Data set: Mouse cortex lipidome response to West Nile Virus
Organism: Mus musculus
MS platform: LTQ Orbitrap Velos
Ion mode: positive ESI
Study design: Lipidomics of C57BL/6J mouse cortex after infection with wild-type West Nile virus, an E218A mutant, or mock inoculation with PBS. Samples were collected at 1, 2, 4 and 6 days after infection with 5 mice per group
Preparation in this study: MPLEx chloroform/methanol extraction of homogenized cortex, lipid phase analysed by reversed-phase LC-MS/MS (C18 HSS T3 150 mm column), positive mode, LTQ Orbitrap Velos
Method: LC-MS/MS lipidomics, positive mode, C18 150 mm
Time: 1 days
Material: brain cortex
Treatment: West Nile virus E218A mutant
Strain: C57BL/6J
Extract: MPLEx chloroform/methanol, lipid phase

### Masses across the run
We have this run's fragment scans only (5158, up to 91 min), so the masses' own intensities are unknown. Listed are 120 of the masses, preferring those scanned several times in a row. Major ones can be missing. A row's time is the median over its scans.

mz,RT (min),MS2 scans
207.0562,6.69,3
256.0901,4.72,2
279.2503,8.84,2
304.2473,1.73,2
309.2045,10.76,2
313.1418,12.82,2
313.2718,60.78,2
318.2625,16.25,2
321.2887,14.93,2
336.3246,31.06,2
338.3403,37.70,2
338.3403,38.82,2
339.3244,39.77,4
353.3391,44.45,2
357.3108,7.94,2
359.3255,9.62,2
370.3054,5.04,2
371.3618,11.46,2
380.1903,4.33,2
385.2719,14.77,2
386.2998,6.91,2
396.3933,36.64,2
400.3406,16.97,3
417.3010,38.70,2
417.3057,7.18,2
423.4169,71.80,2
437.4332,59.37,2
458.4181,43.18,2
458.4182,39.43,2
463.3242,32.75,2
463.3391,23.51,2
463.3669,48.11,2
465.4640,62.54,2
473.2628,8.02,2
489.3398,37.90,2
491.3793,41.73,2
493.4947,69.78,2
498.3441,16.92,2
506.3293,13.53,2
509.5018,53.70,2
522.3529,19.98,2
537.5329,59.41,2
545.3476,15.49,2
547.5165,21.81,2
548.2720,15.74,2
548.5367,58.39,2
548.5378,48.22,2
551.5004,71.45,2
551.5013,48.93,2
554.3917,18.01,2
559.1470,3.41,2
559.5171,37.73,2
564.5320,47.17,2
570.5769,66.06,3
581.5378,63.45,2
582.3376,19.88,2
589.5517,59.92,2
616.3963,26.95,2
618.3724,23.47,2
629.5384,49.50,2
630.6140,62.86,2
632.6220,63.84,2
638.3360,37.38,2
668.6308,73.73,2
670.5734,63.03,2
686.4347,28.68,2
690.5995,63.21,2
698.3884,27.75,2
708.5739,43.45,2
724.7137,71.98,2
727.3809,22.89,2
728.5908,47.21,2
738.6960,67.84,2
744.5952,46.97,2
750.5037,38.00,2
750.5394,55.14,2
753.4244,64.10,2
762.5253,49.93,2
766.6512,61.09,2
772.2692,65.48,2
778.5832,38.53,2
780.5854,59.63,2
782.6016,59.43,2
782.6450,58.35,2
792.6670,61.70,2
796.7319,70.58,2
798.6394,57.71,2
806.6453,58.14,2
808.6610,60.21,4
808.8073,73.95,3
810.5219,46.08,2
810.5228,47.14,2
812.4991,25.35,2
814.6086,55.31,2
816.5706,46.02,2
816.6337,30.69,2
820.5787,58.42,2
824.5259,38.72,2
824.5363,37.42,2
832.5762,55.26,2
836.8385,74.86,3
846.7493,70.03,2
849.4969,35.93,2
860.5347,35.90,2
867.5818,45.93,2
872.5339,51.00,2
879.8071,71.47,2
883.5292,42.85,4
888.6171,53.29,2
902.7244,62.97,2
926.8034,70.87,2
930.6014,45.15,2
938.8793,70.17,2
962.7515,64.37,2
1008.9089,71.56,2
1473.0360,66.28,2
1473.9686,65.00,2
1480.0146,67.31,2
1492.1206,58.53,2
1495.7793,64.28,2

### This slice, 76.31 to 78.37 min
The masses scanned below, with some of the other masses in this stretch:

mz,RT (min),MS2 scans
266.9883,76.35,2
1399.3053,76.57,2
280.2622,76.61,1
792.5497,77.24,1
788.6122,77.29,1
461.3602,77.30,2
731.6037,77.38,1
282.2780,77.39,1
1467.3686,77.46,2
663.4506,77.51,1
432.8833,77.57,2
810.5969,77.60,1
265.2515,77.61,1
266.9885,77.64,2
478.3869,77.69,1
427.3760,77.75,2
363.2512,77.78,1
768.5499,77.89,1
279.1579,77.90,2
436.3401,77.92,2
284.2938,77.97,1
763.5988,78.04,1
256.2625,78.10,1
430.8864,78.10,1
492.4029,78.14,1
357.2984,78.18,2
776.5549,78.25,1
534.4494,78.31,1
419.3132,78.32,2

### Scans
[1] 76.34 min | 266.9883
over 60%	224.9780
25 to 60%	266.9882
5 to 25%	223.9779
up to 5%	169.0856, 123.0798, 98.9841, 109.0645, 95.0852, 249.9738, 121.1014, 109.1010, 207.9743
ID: Reads as inorganic or metal-containing ion.

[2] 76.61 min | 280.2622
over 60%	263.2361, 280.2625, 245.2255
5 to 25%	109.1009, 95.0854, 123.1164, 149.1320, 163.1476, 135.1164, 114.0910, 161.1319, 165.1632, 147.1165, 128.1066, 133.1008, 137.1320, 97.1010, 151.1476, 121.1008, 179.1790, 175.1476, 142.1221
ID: Probably FA 18:2 amide, C18H33NO, as [M+H]+.
Annotated peaks:
m/z 95.0854 C7H11+
m/z 97.1010 C7H13+
m/z 109.1009 C8H13+
m/z 114.0910 C6H12NO+
m/z 121.1008 C9H13+
m/z 123.1164 C9H15+
m/z 128.1066 C7H14NO+
m/z 133.1008 C10H13+
m/z 135.1164 C10H15+
m/z 137.1320 C10H17+
m/z 142.1221 C8H16NO+
m/z 147.1165 C11H15+
m/z 149.1320 C11H17+
m/z 151.1476 C11H19+
m/z 163.1476 C12H19+
m/z 165.1632 C12H21+
m/z 179.1790 C13H23+
m/z 245.2255 C18H29+ loss of H2O + NH3
m/z 263.2361 C18H31O+ loss of NH3
m/z 280.2625 C18H34NO+ (precursor)

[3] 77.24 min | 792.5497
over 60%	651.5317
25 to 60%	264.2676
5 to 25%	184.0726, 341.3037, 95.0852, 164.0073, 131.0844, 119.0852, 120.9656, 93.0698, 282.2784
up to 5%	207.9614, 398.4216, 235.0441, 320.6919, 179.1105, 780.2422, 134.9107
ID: Ion formula C45H79NO8P+; adduct and structure open.

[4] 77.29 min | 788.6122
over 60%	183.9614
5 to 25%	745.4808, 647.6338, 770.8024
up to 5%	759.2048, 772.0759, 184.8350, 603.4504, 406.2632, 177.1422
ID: Best ion formula, uncertain: C44H87NO8P+. Some main peaks are unassigned, so the spectrum may be mixed.

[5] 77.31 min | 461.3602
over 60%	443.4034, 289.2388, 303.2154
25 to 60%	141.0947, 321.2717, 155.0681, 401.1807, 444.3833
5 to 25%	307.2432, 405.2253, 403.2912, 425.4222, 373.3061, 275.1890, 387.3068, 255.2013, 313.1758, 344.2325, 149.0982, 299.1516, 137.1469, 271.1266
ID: Ion formula C29H49O4+; adduct and structure open. This scan alone may not settle the call. Some main peaks are unassigned, so the spectrum may be mixed.

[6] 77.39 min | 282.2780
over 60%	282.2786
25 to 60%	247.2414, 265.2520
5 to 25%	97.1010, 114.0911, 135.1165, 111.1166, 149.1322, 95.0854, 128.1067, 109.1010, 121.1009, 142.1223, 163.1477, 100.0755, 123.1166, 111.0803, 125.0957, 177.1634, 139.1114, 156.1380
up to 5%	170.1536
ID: A weak lead: FA 18:1 amide, C18H35NO, [M+H]+.
Annotated peaks:
m/z 95.0854 C7H11+
m/z 97.1010 C7H13+
m/z 100.0755 C5H10NO+
m/z 109.1010 C8H13+
m/z 111.0803 C7H11O+
m/z 111.1166 C8H15+
m/z 114.0911 C6H12NO+
m/z 121.1009 C9H13+
m/z 123.1166 C9H15+
m/z 125.0957 C8H13O+
m/z 128.1067 C7H14NO+
m/z 135.1165 C10H15+
m/z 139.1114 C9H15O+
m/z 142.1223 C8H16NO+
m/z 149.1322 C11H17+
m/z 156.1380 C9H18NO+
m/z 170.1536 C10H20NO+
m/z 247.2414 C18H31+ loss of H2O + NH3
m/z 265.2520 C18H33O+ loss of NH3
m/z 282.2786 C18H36NO+ (precursor)

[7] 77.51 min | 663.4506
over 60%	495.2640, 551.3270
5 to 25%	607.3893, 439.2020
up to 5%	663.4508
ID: [M+H]+ of C42H63O4P, probably Tris(2,4-di-tert-butylphenyl)phosphate, CC(C)(C)c1ccc(OP(=O)(Oc2ccc(C(C)(C)C)cc2C(C)(C)C)Oc2ccc(C(C)(C)C)cc2C(C)(C)C)c(C(C)(C)C)c1. Class: Organic phosphoric acids and derivatives.
Ranked candidates for C42H63O4P [M+H]+:
Tris(2,4-di-tert-butylphenyl)phosphate, CC(C)(C)c1ccc(OP(=O)(Oc2ccc(C(C)(C)C)cc2C(C)(C)C)Oc2ccc(C(C)(C)C)cc2C(C)(C)C)c(C(C)(C)C)c1 (80%)
tris(3,5-ditert-butylphenyl) phosphate, CC(C)(C)c1cc(OP(=O)(Oc2cc(C(C)(C)C)cc(C(C)(C)C)c2)Oc2cc(C(C)(C)C)cc(C(C)(C)C)c2)cc(C(C)(C)C)c1 (4%)
something else (16%)
Annotated peaks:
m/z 439.2020 C26H32O4P+
m/z 495.2640 C30H40O4P+
m/z 551.3270 C34H48O4P+
m/z 607.3893 C38H56O4P+ loss of C4H8
m/z 663.4508 C42H64O4P+ (precursor)

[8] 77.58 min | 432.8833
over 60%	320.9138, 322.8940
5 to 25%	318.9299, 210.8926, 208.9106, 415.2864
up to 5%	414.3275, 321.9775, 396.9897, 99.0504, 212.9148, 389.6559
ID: Reads as inorganic or metal-containing ion. This scan alone may not settle the call.

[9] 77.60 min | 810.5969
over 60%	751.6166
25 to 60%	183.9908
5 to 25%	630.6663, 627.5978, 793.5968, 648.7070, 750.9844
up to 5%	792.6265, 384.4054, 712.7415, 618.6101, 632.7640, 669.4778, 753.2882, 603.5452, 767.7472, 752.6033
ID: Best ion formula, uncertain: C46H85NO8P+. Some main peaks are unassigned, so the spectrum may be mixed.

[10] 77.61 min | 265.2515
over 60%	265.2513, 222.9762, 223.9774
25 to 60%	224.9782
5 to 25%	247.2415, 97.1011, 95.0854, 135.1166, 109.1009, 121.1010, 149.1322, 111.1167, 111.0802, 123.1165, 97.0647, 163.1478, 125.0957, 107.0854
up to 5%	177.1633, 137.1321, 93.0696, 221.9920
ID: Ion formula C18H33O+; adduct and structure open.

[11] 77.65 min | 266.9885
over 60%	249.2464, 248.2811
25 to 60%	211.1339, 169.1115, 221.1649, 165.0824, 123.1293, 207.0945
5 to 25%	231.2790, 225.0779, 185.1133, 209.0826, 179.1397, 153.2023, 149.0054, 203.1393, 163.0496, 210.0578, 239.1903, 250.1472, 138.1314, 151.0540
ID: Reads as inorganic or metal-containing ion. This scan alone may not settle the call.

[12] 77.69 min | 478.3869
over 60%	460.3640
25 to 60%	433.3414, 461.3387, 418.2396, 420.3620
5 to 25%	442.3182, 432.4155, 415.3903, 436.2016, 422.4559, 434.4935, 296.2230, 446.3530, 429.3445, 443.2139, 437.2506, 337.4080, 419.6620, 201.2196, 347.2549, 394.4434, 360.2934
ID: Best ion formula, uncertain: C29H52NO4+. This scan alone may not settle the call.

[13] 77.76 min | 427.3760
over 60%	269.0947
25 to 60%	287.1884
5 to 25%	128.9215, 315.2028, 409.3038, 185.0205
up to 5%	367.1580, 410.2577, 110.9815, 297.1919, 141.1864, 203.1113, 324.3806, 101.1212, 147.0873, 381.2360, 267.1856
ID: Ion formula C26H51O4+; adduct and structure open. This scan alone may not settle the call. Some main peaks are unassigned, so the spectrum may be mixed.

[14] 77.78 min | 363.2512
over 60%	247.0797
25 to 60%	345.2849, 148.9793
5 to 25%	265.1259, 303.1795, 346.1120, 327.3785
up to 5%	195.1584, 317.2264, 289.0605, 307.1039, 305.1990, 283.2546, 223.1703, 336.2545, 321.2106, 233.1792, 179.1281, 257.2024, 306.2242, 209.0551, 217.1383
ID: Ion formula C22H35O4+; adduct and structure open. This scan alone may not settle the call. Some main peaks are unassigned, so the spectrum may be mixed.

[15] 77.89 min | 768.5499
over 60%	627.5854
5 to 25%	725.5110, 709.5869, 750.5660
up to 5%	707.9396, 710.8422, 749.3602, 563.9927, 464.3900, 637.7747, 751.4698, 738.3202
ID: Best ion formula, uncertain: C43H79NO8P+. This scan alone may not settle the call.
Annotated peaks:
m/z 725.5110 C41H74O8P+ loss of C2H5N

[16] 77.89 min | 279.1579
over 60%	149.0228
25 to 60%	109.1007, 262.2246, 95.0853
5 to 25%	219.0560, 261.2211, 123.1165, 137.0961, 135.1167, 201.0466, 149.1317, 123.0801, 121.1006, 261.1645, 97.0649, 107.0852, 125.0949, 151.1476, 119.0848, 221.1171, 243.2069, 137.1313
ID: C16H23O4+; most likely C16H22O4 as [M+H]+. No structure assigned. Class: Benzene and substituted derivatives.
Ranked candidates for C16H22O4 [M+H]+:
Dibutyl phthalate, CCCCOC(=O)c1ccccc1C(=O)OCCCC (20%)
Diisobutyl phthalate, CC(C)COC(=O)c1ccccc1C(=O)OCC(C)C (10%)
Di-tert-butyl phthalate, CC(C)(C)OC(=O)c1ccccc1C(=O)OC(C)(C)C (5%)
di-sec-butyl phthalate, CCC(C)OC(=O)c1ccccc1C(=O)OC(C)CC (4%)
MEHP, CCCCC(CC)COC(=O)c1ccccc1C(=O)O (4%)
something else (57%)
Annotated peaks:
m/z 95.0853 C7H11+
m/z 97.0649 C6H9O+
m/z 107.0852 C8H11+
m/z 109.1007 C8H13+
m/z 119.0848 C9H11+
m/z 121.1006 C9H13+
m/z 123.0801 C8H11O+
m/z 123.1165 C9H15+
m/z 125.0949 C8H13O+
m/z 135.1167 C10H15+
m/z 137.0961 C9H13O+
m/z 137.1313 C10H17+
m/z 149.0228 C8H5O3+
m/z 149.1317 C11H17+
m/z 151.1476 C11H19+
m/z 221.1171 C13H17O3+ loss of C3H6O

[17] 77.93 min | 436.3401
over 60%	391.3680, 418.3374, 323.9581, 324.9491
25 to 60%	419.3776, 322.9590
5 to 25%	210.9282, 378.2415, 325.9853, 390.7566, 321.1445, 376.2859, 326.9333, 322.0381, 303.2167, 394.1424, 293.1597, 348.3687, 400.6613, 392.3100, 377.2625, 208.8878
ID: Best ion formula, uncertain: C26H46NO4+. Some main peaks are unassigned, so the spectrum may be mixed.

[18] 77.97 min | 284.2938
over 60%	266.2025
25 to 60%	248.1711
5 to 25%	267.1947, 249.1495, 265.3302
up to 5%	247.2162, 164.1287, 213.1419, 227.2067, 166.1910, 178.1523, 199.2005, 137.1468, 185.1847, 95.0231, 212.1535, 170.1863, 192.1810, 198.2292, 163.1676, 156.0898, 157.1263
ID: Best ion formula, uncertain: C18H38NO+. Some main peaks are unassigned, so the spectrum may be mixed.

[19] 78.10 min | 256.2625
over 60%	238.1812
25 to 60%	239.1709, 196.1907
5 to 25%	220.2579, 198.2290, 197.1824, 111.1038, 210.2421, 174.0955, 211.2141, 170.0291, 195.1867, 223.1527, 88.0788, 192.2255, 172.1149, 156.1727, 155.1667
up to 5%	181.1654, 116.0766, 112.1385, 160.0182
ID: Best ion formula, uncertain: C16H34NO+.

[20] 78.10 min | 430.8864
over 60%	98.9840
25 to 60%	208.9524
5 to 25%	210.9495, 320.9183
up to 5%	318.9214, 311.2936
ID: Reads as inorganic or metal-containing ion.

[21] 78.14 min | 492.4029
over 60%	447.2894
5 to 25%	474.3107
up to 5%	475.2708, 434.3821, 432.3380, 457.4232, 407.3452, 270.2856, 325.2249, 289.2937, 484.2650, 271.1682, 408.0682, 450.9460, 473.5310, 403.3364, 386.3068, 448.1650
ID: Best ion formula, uncertain: C30H54NO4+. This scan alone may not settle the call. Some main peaks are unassigned, so the spectrum may be mixed.

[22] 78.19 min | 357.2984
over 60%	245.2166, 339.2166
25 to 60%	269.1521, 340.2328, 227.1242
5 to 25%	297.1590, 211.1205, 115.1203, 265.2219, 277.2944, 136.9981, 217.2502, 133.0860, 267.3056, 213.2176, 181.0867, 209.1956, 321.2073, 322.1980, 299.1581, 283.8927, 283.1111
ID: Best ion formula, uncertain: C21H41O4+. This scan alone may not settle the call. Some main peaks are unassigned, so the spectrum may be mixed.

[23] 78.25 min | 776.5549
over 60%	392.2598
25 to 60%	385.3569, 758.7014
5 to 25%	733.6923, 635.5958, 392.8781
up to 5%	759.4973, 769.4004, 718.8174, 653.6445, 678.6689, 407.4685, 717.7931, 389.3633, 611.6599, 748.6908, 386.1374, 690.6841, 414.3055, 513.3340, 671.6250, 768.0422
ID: A weak lead: PE 40:5, C45H80NO8P, [M+H-H2O]+.

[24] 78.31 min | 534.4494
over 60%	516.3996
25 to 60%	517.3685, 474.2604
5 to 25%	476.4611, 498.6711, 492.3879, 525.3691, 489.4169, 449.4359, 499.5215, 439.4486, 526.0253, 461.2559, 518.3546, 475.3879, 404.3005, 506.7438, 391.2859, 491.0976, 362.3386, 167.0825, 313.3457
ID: Best ion formula, uncertain: C33H60NO4+. This scan alone may not settle the call. Some main peaks are unassigned, so the spectrum may be mixed.

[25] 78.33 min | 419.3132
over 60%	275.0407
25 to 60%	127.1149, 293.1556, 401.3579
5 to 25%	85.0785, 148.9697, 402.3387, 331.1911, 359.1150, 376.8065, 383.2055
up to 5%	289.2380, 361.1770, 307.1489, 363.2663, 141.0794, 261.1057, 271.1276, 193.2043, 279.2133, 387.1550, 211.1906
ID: Best ion formula, uncertain: C26H43O4+. Some main peaks are unassigned, so the spectrum may be mixed.

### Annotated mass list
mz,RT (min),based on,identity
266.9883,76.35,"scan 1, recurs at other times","probably an inorganic or metal-containing ion (perhaps background, or a peak's tail)"
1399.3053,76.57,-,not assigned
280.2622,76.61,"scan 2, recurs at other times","likely FA 18:2 amide, C18H33NO [M+H]+ (perhaps background, or a peak's tail)"
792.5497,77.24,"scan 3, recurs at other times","probably C45H79NO8P+ (perhaps background, or a peak's tail)"
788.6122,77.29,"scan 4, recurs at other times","tentatively C44H87NO8P+ (the spectrum may be mixed) (perhaps background, or a peak's tail)"
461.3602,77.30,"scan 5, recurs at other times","probably C29H49O4+ (the spectrum may be mixed) (perhaps background, or a peak's tail)"
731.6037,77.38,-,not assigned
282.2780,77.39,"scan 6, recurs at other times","tentatively FA 18:1 amide, C18H35NO [M+H]+, usually a lab contaminant (perhaps background, or a peak's tail)"
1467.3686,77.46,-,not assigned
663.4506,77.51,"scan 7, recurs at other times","likely Tris(2,4-di-tert-butylphenyl)phosphate, C42H63O4P [M+H]+, usually a lab contaminant (perhaps background, or a peak's tail)"
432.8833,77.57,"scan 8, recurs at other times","probably an inorganic or metal-containing ion (perhaps background, or a peak's tail)"
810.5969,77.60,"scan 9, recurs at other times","tentatively C46H85NO8P+ (the spectrum may be mixed) (perhaps background, or a peak's tail)"
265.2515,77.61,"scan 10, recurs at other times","probably C18H33O+ (perhaps background, or a peak's tail)"
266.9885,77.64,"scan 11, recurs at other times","probably an inorganic or metal-containing ion (perhaps background, or a peak's tail)"
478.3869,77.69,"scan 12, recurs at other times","tentatively C29H52NO4+ (perhaps background, or a peak's tail)"
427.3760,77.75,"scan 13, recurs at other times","probably C26H51O4+ (the spectrum may be mixed) (perhaps background, or a peak's tail)"
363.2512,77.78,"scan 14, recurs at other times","probably C22H35O4+ (the spectrum may be mixed) (perhaps background, or a peak's tail)"
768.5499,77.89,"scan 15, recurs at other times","tentatively C43H79NO8P+ (perhaps background, or a peak's tail)"
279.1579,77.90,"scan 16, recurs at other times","probably C16H22O4 [M+H]+ (perhaps background, or a peak's tail)"
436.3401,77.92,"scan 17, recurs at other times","tentatively C26H46NO4+ (the spectrum may be mixed) (perhaps background, or a peak's tail)"
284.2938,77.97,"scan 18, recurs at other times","tentatively C18H38NO+ (the spectrum may be mixed) (perhaps background, or a peak's tail)"
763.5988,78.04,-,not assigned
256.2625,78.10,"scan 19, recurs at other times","tentatively C16H34NO+ (perhaps background, or a peak's tail)"
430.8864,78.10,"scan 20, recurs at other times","probably an inorganic or metal-containing ion (perhaps background, or a peak's tail)"
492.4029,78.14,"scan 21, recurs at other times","tentatively C30H54NO4+ (the spectrum may be mixed) (perhaps background, or a peak's tail)"
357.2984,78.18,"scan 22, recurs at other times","tentatively C21H41O4+ (the spectrum may be mixed) (perhaps background, or a peak's tail)"
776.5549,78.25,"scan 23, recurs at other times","tentatively PE 40:5, C45H80NO8P [M+H-H2O]+ (perhaps background, or a peak's tail)"
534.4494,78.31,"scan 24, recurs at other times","tentatively C33H60NO4+ (the spectrum may be mixed) (perhaps background, or a peak's tail)"
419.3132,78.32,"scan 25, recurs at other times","tentatively C26H43O4+ (the spectrum may be mixed) (perhaps background, or a peak's tail)"